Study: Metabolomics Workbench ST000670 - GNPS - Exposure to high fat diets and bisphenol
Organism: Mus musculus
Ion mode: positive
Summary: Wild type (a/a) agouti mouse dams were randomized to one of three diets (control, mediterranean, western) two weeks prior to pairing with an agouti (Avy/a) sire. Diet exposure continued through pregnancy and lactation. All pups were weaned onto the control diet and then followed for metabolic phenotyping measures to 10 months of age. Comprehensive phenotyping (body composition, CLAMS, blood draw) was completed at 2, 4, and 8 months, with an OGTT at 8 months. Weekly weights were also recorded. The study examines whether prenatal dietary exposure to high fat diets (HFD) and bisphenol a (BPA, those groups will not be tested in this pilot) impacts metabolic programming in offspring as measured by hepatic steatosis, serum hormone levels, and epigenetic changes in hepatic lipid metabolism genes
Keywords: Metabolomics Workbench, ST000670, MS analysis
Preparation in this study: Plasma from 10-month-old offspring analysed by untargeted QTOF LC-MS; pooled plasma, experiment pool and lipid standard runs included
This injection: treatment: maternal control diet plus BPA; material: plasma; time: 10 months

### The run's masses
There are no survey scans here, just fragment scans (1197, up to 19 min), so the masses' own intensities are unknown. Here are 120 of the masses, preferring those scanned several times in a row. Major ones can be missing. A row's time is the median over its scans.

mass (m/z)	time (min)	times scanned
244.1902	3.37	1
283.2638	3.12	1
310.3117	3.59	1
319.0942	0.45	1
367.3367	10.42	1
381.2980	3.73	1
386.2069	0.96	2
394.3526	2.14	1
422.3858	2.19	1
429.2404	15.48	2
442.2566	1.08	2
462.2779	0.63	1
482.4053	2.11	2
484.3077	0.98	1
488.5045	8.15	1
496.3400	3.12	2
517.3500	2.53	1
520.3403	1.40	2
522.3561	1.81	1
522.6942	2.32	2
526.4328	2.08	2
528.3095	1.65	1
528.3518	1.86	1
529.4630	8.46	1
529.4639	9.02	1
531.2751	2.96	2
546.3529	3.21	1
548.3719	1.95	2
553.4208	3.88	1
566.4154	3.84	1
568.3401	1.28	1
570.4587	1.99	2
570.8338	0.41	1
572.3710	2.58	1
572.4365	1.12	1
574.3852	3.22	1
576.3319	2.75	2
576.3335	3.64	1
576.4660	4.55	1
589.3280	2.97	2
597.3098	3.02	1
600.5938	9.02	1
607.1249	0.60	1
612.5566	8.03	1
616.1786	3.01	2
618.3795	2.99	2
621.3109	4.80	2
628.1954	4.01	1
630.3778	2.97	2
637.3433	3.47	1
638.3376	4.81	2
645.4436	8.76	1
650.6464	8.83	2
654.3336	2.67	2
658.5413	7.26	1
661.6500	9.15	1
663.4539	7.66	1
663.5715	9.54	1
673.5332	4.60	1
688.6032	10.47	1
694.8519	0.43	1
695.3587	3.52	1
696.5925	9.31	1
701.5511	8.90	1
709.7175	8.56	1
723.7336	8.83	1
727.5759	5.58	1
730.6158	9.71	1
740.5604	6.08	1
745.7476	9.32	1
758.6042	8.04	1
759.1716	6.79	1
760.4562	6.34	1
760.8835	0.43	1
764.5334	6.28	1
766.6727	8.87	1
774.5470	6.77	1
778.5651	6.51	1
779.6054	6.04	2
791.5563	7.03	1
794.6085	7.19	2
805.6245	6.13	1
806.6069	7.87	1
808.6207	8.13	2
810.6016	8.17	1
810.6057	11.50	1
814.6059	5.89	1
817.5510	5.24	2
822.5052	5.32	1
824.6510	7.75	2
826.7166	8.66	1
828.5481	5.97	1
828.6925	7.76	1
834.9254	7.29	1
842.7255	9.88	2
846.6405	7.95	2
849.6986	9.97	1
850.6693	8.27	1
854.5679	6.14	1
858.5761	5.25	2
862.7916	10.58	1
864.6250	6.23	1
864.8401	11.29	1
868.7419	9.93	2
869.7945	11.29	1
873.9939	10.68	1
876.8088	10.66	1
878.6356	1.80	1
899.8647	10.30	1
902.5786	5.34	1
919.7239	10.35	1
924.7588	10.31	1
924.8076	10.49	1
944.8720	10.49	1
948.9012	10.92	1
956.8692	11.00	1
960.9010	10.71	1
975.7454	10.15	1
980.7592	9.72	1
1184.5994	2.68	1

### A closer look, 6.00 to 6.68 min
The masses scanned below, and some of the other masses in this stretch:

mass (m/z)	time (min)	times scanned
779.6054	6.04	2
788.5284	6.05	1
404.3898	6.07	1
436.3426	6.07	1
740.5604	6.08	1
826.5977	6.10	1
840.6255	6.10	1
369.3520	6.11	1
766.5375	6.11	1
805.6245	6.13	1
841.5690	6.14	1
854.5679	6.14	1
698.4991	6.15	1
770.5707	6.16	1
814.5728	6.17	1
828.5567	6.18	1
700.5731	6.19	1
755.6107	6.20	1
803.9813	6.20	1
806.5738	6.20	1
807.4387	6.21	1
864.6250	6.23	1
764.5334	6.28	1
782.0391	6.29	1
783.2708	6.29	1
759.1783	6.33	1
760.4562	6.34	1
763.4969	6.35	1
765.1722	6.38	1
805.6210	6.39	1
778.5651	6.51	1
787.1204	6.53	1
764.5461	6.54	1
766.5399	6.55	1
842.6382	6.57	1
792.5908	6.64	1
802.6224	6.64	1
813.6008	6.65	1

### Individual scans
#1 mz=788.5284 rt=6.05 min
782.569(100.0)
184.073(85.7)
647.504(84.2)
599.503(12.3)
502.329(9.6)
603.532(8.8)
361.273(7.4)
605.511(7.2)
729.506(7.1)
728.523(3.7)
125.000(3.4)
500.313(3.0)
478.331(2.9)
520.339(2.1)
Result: Ion formula C45H75NO8P+; adduct and structure open. Estimated probability 0.97. Likely class: Glycerophospholipids.
Peak formulas, by exact mass:
- 184.073 C5H15NO4P+
- 361.273 C23H37O3+
- 502.329 C26H49NO6P+
- 599.503 C39H67O4+ (C6H8NO4P lost)
- 647.504 C43H67O4+ (C2H8NO4P lost)

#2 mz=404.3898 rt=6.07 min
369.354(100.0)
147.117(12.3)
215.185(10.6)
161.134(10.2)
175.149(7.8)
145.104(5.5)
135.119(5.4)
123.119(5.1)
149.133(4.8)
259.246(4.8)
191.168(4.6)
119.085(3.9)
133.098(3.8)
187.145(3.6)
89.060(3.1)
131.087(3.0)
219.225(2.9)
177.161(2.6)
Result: Mass differences fit H2O + NH3 to 369.354. Formula candidates: C27H50NO+ 0.70. The first would be C27H49NO as [M+H]+. Assuming C27H50NO+: peaks explained: 369.354 C27H45+, 175.149 C13H19+, 149.133 C11H17+, 147.117 C11H15+. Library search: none.

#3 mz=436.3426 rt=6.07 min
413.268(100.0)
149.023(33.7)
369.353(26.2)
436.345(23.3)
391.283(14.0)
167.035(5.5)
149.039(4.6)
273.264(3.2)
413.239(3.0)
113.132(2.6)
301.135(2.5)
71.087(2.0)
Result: Ion formula C26H46NO4+; adduct and structure open. A better scan would help confirm this. Some main peaks are unassigned, so the spectrum may be mixed.

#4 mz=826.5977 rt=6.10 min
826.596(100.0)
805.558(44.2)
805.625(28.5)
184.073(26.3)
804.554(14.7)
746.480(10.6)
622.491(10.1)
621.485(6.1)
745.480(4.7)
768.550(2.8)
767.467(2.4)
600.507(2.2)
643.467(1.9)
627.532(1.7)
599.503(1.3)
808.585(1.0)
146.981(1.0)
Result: Ion formula probably C46H85NO9P+.

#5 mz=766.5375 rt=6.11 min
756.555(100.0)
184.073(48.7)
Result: Ion formula probably C41H78NNaO8P+. Some main peaks are unassigned, so the spectrum may be mixed.

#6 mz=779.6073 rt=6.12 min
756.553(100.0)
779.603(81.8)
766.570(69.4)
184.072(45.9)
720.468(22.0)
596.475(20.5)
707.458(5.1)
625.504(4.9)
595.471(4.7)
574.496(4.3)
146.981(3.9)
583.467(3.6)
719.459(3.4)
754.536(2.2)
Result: Ion formula probably C45H84N2O6P+.

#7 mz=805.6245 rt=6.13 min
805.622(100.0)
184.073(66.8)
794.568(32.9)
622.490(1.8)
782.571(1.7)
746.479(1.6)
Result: Ion C47H86N2O6P+, likely [M+H]+ of C47H85N2O6P; structure open. Estimated probability 0.86. Likely class: Sphingolipids.
Peak formulas, by exact mass:
- 184.073 C5H15NO4P+
- 805.622 precursor

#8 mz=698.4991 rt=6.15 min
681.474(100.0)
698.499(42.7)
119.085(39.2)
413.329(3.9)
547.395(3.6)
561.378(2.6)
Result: Ion formula probably C42H68NO7+. Estimated probability 0.58.
Ranked candidates for C42H64O7 [M+NH4]+:
- CCCCCCCCCCCCCCCCCC(=O)OCC(O)C1OC(c2ccc(C)c(C)c2)OC2COC(c3ccc(C)c(C)c3)OC21 (14%)
- none of these (86%)
Peak formulas, by exact mass:
- 119.085 C9H11+
- 681.474 C42H65O7+ (NH3 lost)
- 698.499 precursor

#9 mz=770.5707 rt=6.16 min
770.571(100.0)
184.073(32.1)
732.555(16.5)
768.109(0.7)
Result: Ion C43H81NO8P+, likely [M+H]+ of C43H80NO8P; structure open. Estimated probability 0.88. Likely class: Glycerophospholipids.
Peak formulas, by exact mass:
- 184.073 C5H15NO4P+
- 732.555 C40H79NO8P+ (C3H2 lost)
- 770.571 precursor

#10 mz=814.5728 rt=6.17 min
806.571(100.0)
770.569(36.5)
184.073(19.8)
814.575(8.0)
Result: Ion formula probably C46H82NNaO7P+. Another ion of the same compound would help confirm this. Some main peaks are unassigned, so the spectrum may be mixed.

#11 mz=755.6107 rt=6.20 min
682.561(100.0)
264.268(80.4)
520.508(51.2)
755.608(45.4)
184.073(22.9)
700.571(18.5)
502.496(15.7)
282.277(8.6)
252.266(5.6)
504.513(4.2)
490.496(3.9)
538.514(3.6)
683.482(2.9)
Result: Ion formula probably C43H84N2O6P+. A better scan would help confirm this. Estimated probability 0.69.
Peak formulas, by exact mass:
- 184.073 C5H15NO4P+
- 252.266 C17H34N+
- 264.268 C18H34N+
- 282.277 C18H36NO+
- 502.496 C34H64NO+
- 504.513 C34H66NO+
- 520.508 C34H66NO2+
- 700.571 C40H79NO6P+ (C3H5N lost)
- 755.608 precursor

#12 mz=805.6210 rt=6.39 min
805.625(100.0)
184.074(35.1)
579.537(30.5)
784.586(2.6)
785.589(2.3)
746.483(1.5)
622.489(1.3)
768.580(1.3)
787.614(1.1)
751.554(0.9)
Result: Ion C47H86N2O6P+, likely [M+H]+ of C47H85N2O6P; structure open. Estimated probability 0.79.
Peak formulas, by exact mass:
- 184.074 C5H15NO4P+
- 805.625 precursor

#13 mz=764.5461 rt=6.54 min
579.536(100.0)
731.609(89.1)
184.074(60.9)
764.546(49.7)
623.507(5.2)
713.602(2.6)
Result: Lipid: PS 34:0 (C40H78NO10P, [M+H]+). Sum composition; the individual chains are not resolved.
Peak formulas, by exact mass:
- 579.536 C37H71O4+ (C3H8NO6P lost)
- 764.546 precursor

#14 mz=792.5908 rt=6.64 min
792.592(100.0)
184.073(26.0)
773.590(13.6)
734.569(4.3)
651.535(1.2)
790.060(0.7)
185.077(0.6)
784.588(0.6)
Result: Level 3: PC O-38:6 | C46H82NO7P | [M+H]+. Sum composition; the individual chains are not resolved.
Peak formulas, by exact mass:
- 184.073 C5H15NO4P+
- 792.592 precursor

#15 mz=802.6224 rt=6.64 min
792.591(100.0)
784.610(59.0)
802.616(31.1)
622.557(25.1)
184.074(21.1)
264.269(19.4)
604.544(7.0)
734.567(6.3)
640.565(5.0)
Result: Ion formula C48H84NO8+; adduct and structure open. Estimated probability 0.92. Likely class: Sphingolipids.
Peak formulas, by exact mass:
- 264.269 C18H34N+
- 604.544 C42H70NO+ (C6H14O7 lost)
- 622.557 C42H72NO2+ (C6H12O6 lost)
- 640.565 C42H74NO3+ (C6H10O5 lost)
- 734.567 C47H76NO5+
- 784.610 C48H82NO7+ (H2O lost)
- 802.616 precursor

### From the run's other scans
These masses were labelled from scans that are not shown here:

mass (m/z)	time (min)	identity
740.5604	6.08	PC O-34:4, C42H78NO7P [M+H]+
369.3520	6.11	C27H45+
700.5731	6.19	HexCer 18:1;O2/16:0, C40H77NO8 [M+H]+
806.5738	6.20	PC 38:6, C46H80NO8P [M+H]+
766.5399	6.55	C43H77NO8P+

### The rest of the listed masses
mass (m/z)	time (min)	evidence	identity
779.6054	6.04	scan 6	tentatively C45H84N2O6P+
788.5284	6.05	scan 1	C45H75NO8P+
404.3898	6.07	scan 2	unassigned
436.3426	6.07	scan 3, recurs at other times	probably C26H46NO4+ (the spectrum may be mixed) (perhaps background, or a peak's tail)
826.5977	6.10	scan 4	tentatively C46H85NO9P+
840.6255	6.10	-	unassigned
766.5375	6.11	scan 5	tentatively C41H78NNaO8P+ (the spectrum may be mixed)
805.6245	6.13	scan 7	probably C47H85N2O6P [M+H]+
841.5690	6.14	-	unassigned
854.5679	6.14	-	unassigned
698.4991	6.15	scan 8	tentatively C42H68NO7+
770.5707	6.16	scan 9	probably C43H80NO8P [M+H]+
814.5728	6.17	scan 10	tentatively C46H82NNaO7P+ (the spectrum may be mixed)
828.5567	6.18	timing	probably [M+Na]+ of the molecule that gives 806.5738 (PC 38:6)
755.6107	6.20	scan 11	tentatively C43H84N2O6P+
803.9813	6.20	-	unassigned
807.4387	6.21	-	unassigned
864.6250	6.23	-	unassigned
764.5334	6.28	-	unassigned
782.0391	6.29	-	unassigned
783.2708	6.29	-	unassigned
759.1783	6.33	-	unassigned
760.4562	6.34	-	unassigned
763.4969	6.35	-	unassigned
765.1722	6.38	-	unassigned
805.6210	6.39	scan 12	probably C47H85N2O6P [M+H]+
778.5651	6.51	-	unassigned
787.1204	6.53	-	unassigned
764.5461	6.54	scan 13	PS 34:0, C40H78NO10P [M+H]+
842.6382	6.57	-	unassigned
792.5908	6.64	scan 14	PC O-38:6, C46H82NO7P [M+H]+
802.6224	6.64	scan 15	C48H84NO8+
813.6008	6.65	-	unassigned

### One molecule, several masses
- At 6.20 min, 2 masses probably come from one molecule, PC 38:6 (C46H80NO8P): 806.5738 [M+H]+ and 828.5567 [M+Na]+.